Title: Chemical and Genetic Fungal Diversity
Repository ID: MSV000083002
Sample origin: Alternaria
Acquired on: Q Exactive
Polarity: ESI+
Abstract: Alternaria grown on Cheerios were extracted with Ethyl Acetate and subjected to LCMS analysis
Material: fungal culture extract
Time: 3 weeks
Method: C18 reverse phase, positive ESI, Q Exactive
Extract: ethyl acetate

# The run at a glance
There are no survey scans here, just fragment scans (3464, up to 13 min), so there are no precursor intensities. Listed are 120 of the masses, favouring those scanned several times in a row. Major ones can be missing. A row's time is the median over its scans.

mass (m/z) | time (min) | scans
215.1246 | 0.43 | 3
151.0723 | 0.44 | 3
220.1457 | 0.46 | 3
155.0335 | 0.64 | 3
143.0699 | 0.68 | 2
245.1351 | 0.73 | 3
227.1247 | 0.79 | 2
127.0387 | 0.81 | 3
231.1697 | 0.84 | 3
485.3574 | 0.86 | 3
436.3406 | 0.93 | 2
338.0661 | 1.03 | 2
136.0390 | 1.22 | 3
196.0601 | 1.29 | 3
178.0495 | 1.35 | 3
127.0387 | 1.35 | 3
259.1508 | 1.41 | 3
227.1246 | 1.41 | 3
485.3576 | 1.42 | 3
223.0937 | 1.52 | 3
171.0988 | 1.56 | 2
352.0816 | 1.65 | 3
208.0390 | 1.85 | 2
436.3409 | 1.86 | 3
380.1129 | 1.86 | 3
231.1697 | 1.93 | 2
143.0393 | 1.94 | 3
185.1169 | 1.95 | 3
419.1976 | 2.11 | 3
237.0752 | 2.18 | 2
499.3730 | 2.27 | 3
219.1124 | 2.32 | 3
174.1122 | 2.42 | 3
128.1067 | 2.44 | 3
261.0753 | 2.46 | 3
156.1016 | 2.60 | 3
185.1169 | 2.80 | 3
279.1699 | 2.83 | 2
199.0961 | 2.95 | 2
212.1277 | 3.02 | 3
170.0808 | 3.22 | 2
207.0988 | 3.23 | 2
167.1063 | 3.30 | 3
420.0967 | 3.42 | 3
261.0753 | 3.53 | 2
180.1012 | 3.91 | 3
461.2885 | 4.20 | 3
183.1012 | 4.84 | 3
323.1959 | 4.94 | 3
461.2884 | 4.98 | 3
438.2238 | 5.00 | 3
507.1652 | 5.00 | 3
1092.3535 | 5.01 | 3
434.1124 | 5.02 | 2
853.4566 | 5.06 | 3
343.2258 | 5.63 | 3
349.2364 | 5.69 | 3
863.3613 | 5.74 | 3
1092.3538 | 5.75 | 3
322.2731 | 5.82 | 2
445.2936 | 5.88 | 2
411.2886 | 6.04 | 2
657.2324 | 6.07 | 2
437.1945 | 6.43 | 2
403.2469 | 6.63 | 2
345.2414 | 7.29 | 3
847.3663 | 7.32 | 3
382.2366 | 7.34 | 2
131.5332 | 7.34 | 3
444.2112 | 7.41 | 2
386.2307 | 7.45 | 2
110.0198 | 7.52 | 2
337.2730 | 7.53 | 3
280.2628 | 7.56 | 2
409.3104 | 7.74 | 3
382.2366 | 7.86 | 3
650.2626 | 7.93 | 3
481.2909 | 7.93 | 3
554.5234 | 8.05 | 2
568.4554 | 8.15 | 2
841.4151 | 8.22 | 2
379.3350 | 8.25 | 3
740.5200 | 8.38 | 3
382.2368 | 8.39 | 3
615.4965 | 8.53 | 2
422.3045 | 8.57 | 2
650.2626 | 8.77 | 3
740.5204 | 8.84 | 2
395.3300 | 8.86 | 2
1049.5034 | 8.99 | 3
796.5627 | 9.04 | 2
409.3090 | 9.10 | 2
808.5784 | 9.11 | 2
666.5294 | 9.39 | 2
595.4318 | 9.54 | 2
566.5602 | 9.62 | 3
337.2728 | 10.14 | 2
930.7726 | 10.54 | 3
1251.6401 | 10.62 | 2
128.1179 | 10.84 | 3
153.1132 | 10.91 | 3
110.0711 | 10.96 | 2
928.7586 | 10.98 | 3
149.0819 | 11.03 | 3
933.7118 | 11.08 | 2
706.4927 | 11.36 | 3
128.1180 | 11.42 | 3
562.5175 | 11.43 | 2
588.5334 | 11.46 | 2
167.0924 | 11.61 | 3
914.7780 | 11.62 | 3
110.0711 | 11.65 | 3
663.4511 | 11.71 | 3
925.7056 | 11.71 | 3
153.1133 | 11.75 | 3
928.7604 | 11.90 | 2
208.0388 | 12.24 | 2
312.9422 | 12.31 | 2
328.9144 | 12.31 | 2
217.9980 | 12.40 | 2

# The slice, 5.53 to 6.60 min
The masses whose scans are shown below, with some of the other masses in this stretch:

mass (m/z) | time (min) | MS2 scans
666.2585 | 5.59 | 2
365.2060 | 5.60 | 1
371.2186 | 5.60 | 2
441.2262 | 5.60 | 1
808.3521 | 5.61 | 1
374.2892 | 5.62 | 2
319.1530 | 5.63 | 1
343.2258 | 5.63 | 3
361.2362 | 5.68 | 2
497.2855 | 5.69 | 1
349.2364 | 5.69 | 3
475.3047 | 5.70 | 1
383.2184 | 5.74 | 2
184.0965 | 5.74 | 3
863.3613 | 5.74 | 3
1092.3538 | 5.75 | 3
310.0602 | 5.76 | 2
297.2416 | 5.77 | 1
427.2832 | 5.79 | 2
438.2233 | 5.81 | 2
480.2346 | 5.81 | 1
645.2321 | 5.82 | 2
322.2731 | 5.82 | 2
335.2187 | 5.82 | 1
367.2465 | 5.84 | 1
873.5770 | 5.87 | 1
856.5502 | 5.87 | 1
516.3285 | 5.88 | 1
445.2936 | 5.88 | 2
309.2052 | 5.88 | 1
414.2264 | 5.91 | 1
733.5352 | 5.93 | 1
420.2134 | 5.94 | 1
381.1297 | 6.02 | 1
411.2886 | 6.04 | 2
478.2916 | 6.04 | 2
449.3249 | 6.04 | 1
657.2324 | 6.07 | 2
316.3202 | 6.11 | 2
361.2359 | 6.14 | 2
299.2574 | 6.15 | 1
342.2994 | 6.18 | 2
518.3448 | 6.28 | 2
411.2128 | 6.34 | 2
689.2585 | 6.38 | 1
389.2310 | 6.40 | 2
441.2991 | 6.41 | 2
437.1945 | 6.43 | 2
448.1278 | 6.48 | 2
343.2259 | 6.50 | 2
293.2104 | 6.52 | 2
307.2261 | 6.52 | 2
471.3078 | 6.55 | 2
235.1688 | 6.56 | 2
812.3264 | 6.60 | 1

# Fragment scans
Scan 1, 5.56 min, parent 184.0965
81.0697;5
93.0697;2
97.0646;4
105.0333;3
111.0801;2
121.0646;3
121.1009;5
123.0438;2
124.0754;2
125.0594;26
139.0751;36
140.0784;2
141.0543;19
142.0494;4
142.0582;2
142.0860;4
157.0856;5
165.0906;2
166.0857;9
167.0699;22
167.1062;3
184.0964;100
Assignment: Ion C9H14NO3+, likely [M+H]+ of C9H13NO3; structure open.
Chance of each structure for C9H13NO3 [M+H]+: 3-Aipta, CC(=O)C1=C(O)C(C(C)C)NC1=O 0.15; not listed 0.85
Peak assignments: 184.0964 = C9H14NO3+ (precursor); 167.0699 = C9H11O3+; 166.0857 = C9H12NO2+; 157.0856 = C8H13O3+; 142.0860 = C7H12NO2+; 142.0494 = C6H8NO3+; 141.0543 = C7H9O3+; 139.0751 = C8H11O2+; 125.0594 = C7H9O2+; 124.0754 = C7H10NO+; 123.0438 = C7H7O2+; 121.0646 = C8H9O+; 111.0801 = C7H11O+; 105.0333 = C7H5O+; 97.0646 = C6H9O+; 93.0697 = C7H9+; 81.0697 = C6H9+

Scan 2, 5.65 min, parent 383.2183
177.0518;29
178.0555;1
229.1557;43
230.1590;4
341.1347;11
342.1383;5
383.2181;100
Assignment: Ion C22H32NaO4+, likely [M+Na]+ of C22H32O4; structure open.
Peak assignments: 383.2181 = C22H32NaO4+ (precursor); 229.1557 = C14H22NaO+; 177.0518 = C8H10NaO3+

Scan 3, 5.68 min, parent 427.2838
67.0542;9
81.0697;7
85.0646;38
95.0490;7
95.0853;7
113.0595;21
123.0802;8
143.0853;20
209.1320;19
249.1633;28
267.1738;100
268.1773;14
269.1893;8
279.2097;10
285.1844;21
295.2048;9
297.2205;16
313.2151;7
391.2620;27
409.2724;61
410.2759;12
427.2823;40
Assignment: Ion formula C27H39O4+; adduct and structure open. Likely class: Steroids and steroid derivatives.
Peak assignments: 427.2823 = C27H39O4+ (precursor); 409.2724 = C27H37O3+; 391.2620 = C27H35O2+; 313.2151 = C21H29O2+; 297.2205 = C21H29O+; 295.2048 = C21H27O+; 285.1844 = C19H25O2+; 279.2097 = C21H27+; 269.1893 = C19H25O+; 267.1738 = C19H23O+; 249.1633 = C19H21+; 209.1320 = C16H17+; 143.0853 = C11H11+; 123.0802 = C8H11O+; 113.0595 = C6H9O2+; 95.0853 = C7H11+; 95.0490 = C6H7O+; 85.0646 = C5H9O+; 81.0697 = C6H9+; 67.0542 = C5H7+

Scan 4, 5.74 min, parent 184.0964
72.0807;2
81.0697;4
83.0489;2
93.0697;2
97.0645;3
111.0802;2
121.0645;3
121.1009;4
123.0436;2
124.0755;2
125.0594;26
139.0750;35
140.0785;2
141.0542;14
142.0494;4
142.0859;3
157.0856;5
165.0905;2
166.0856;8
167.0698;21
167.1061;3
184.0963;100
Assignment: Ion C9H14NO3+, likely [M+H]+ of C9H13NO3; structure open.
Chance of each structure for C9H13NO3 [M+H]+: 3-Aipta, CC(=O)C1=C(O)C(C(C)C)NC1=O 0.15; not listed 0.85
Peak assignments: 184.0963 = C9H14NO3+ (precursor); 167.0698 = C9H11O3+; 166.0856 = C9H12NO2+; 157.0856 = C8H13O3+; 142.0859 = C7H12NO2+; 142.0494 = C6H8NO3+; 141.0542 = C7H9O3+; 139.0750 = C8H11O2+; 125.0594 = C7H9O2+; 124.0755 = C7H10NO+; 123.0436 = C7H7O2+; 121.0645 = C8H9O+; 111.0802 = C7H11O+; 97.0645 = C6H9O+; 93.0697 = C7H9+; 83.0489 = C5H7O+; 81.0697 = C6H9+; 72.0807 = C4H10N+

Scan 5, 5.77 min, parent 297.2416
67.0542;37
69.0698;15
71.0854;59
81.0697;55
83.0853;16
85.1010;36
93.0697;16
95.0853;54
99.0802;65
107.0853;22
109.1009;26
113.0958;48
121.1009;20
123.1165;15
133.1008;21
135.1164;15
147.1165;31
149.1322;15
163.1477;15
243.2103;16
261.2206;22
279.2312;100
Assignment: Ion formula C18H33O3+; adduct and structure open.
Peak assignments: 279.2312 = C18H31O2+; 261.2206 = C18H29O+; 243.2103 = C18H27+; 163.1477 = C12H19+; 149.1322 = C11H17+; 147.1165 = C11H15+; 135.1164 = C10H15+; 133.1008 = C10H13+; 123.1165 = C9H15+; 121.1009 = C9H13+; 113.0958 = C7H13O+; 109.1009 = C8H13+; 107.0853 = C8H11+; 99.0802 = C6H11O+; 95.0853 = C7H11+; 93.0697 = C7H9+; 85.1010 = C6H13+; 83.0853 = C6H11+; 81.0697 = C6H9+; 71.0854 = C5H11+; 69.0698 = C5H9+; 67.0542 = C5H7+

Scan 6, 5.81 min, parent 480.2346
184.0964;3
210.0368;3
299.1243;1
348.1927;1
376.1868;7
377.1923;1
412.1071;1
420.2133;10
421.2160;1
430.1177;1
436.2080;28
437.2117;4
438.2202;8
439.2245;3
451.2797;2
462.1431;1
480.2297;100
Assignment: Formula candidates: C21H39NO9P+, score 0.33. Precursor loses C2H4O2 to 420.2133.

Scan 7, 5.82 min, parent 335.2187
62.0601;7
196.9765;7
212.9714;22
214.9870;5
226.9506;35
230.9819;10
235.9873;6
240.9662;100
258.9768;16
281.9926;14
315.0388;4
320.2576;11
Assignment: Tentative composition C18H32NaO4+. This scan alone may not settle the call. Much of the strong signal is not assigned to this ion.

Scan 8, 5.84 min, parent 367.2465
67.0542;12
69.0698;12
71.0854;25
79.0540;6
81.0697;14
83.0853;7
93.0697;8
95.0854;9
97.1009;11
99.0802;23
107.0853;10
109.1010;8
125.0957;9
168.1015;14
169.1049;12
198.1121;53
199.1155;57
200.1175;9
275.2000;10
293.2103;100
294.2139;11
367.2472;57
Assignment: Tentative composition C21H35O5+.
Peak assignments: 367.2472 = C21H35O5+ (precursor); 293.2103 = C18H29O3+; 275.2000 = C18H27O2+; 125.0957 = C8H13O+; 109.1010 = C8H13+; 107.0853 = C8H11+; 99.0802 = C6H11O+; 97.1009 = C7H13+; 95.0854 = C7H11+; 93.0697 = C7H9+; 83.0853 = C6H11+; 81.0697 = C6H9+; 79.0540 = C6H7+; 71.0854 = C5H11+; 69.0698 = C5H9+; 67.0542 = C5H7+

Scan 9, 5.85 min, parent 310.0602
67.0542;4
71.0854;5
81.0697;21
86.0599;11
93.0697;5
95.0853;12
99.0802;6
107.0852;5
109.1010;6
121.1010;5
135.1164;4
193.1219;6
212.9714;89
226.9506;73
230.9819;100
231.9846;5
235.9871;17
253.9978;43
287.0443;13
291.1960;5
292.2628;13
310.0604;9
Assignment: Likely inorganic or metal-containing ion.

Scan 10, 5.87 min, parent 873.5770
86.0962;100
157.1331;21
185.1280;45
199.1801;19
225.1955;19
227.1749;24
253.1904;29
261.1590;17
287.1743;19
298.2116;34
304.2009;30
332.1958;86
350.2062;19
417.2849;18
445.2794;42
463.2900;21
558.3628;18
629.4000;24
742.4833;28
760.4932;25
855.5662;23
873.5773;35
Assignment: Precursor loses H2O to 855.5662. Small ions: 157.1331 C8H17N2O+, 86.0962 C5H12N+. Possible markers: 86.0962 (leucine or isoleucine immonium).

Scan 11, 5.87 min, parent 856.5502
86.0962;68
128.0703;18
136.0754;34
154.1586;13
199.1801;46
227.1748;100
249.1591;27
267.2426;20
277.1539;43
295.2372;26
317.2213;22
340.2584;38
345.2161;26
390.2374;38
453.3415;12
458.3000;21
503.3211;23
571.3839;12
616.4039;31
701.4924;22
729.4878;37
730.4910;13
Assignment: Small ions: 154.1586 C10H20N+, 136.0754 C8H10NO+, 128.0703 C6H10NO2+, 86.0962 C5H12N+. Possible markers: 136.0754 (tyrosine immonium), 86.0962 (leucine or isoleucine immonium).

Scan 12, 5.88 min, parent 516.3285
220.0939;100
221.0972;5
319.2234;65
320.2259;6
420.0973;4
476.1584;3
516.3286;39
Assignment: Ion C28H47NNaO6+, likely [M+Na]+ of C28H47NO6; structure open.
Peak assignments: 516.3286 = C28H47NNaO6+ (precursor); 319.2234 = C18H32NaO3+; 220.0939 = C10H15NNaO3+

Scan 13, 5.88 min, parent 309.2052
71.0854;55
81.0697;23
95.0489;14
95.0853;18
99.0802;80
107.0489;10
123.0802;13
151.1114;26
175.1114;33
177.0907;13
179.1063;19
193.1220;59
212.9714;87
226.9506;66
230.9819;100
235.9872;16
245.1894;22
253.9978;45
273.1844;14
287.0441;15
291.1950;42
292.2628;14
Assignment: Tentative composition C18H29O4+.
Peak assignments: 291.1950 = C18H27O3+; 273.1844 = C18H25O2+; 245.1894 = C17H25O+; 193.1220 = C12H17O2+; 179.1063 = C11H15O2+; 177.0907 = C11H13O2+; 175.1114 = C12H15O+; 151.1114 = C10H15O+; 123.0802 = C8H11O+; 107.0489 = C7H7O+; 99.0802 = C6H11O+; 95.0853 = C7H11+; 95.0489 = C6H7O+; 81.0697 = C6H9+; 71.0854 = C5H11+

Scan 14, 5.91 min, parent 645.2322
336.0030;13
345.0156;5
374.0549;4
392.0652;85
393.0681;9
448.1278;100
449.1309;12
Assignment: Tentative composition C33H39O13+. The selected precursor is its M+2 isotope peak.

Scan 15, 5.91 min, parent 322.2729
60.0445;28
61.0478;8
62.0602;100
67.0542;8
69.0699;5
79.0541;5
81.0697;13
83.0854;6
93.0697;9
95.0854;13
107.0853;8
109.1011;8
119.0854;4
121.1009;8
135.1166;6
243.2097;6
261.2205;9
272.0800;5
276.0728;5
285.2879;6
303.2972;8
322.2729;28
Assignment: A weak lead: NAE 18:3, C20H35NO2, [M+H]+.
Peak assignments: 322.2729 = C20H36NO2+ (precursor); 261.2205 = C18H29O+; 243.2097 = C18H27+; 135.1166 = C10H15+; 121.1009 = C9H13+; 119.0854 = C9H11+; 109.1011 = C8H13+; 107.0853 = C8H11+; 95.0854 = C7H11+; 93.0697 = C7H9+; 83.0854 = C6H11+; 81.0697 = C6H9+; 79.0541 = C6H7+; 69.0699 = C5H9+; 67.0542 = C5H7+; 62.0602 = C2H8NO+; 60.0445 = C2H6NO+

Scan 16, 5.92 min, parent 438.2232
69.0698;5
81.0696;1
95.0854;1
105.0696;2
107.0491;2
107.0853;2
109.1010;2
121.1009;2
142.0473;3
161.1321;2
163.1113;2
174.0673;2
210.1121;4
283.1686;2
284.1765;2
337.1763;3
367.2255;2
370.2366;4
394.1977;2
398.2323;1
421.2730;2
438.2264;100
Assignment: Ion C24H33NNaO5+, likely [M+Na]+ of C24H33NO5; structure open. This ion alone may not settle the call.
Peak assignments: 438.2264 = C24H33NNaO5+ (precursor); 398.2323 = C24H32NO4+; 394.1977 = C22H29NNaO4+; 370.2366 = C23H32NO3+; 367.2255 = C24H31O3+; 337.1763 = C20H26NaO3+; 284.1765 = C19H24O2+•; 283.1686 = C19H23O2+; 210.1121 = C11H16NO3+; 174.0673 = C11H10O2+•; 163.1113 = C11H15O+; 161.1321 = C12H17+; 142.0473 = C4H9NNaO3+; 121.1009 = C9H13+; 109.1010 = C8H13+; 107.0853 = C8H11+; 107.0491 = C7H7O+; 105.0696 = C8H9+; 95.0854 = C7H11+; 81.0696 = C6H9+; 69.0698 = C5H9+

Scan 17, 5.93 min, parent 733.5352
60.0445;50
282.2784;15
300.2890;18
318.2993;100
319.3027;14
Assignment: Formula candidates: C42H73N2O8+, score 0.27. Small ions: 60.0445 C2H6NO+.

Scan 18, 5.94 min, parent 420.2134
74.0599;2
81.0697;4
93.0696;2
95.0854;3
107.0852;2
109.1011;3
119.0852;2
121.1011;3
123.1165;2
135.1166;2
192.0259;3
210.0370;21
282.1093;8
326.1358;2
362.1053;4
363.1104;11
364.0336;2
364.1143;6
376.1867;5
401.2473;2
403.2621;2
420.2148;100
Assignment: Small ions: 135.1166 C10H15+, 123.1165 C9H15+, 121.1011 C9H13+, 119.0852 C9H11+, 109.1011 C8H13+, 107.0852 C8H11+, 95.0854 C7H11+, 93.0696 C7H9+, 81.0697 C6H9+, 74.0599 C3H8NO+.

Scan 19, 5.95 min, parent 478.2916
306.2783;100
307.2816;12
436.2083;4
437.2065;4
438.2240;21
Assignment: Tentatively GP-NAE 18:2, CCCCCC=CCC=CCCCCCCCC(=O)NCCOP(=O)(O)OCC(O)CO or a related isomer (C23H44NO7P, [M+H]+). Likely class: Glycerophospholipids.
Peak assignments: 306.2783 = C20H36NO+

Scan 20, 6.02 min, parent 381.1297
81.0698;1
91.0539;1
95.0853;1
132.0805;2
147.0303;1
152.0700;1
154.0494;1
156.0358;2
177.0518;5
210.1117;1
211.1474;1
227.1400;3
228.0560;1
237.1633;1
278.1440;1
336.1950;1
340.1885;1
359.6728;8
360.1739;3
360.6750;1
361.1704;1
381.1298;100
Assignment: Ion C20H22NaO6+, likely [M+Na]+ of C20H22O6; structure open.

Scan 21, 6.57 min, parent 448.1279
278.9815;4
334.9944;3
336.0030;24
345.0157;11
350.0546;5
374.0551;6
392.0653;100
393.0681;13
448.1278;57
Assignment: Likely metal adduct ion.

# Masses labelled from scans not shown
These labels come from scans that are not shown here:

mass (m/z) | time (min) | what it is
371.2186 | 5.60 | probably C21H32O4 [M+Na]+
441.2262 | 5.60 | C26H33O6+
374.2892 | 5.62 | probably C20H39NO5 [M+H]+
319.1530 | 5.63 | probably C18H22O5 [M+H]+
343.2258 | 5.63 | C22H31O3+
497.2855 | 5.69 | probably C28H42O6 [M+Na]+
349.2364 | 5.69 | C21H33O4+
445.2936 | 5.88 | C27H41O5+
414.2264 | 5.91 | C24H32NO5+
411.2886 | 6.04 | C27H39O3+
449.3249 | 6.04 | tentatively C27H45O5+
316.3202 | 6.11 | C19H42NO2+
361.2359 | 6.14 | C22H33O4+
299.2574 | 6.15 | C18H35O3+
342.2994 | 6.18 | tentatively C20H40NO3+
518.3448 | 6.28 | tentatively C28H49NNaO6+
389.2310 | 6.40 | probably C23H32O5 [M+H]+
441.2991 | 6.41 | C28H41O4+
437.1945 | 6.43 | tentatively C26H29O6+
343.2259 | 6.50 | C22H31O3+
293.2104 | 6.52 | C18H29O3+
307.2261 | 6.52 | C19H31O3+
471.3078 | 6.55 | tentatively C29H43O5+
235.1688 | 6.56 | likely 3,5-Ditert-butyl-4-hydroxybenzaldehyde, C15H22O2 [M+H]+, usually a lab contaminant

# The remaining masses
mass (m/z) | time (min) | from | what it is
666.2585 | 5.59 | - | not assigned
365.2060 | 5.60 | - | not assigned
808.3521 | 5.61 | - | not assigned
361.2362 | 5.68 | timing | probably [M+H]+ of the molecule that gives 383.2184 (C22H32O4)
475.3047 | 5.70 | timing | probably [M+H]+ of the molecule that gives 497.2855 (C28H42O6)
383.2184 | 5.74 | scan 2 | probably C22H32O4 [M+Na]+
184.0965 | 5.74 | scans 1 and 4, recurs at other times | probably C9H13NO3 [M+H]+ (perhaps background, or a peak's tail)
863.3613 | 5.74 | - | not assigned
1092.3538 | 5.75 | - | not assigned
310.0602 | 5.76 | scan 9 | probably an inorganic or metal-containing ion
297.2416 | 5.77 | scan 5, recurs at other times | C18H33O3+ (perhaps background, or a peak's tail)
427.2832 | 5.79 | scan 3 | C27H39O4+
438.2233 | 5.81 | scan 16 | probably C24H33NO5 [M+Na]+
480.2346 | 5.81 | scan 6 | not assigned
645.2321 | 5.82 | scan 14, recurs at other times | perhaps an isotope peak of C33H39O13+ (perhaps background, or a peak's tail)
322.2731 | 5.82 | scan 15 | tentatively NAE 18:3, C20H35NO2 [M+H]+
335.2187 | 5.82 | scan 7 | tentatively C18H32NaO4+ (the spectrum may be mixed)
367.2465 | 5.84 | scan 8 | tentatively C21H35O5+
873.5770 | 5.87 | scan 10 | not assigned
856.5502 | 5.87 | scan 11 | not assigned
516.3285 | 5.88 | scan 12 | probably C28H47NO6 [M+Na]+
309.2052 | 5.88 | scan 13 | tentatively C18H29O4+
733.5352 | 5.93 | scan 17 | not assigned
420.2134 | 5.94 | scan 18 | not assigned
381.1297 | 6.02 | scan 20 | probably C20H22O6 [M+Na]+
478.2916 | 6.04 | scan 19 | tentatively GP-NAE 18:2 or an isomer, C23H44NO7P [M+H]+
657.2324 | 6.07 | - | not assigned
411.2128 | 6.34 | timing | probably [M+Na]+ of the molecule that gives 389.2310 (C23H32O5)
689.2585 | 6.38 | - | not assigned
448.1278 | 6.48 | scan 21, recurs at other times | probably a metal adduct ion (perhaps background, or a peak's tail)
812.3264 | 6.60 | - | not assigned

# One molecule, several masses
- At 5.69 min, 2 masses probably come from one molecule, C28H42O6: 497.2855 [M+Na]+ and 475.3047 [M+H]+.
- At 5.74 min, 2 masses probably come from one molecule, C22H32O4: 383.2184 [M+Na]+ and 361.2362 [M+H]+.
- At 6.40 min, 2 masses probably come from one molecule, C23H32O5: 389.2310 [M+H]+ and 411.2128 [M+Na]+.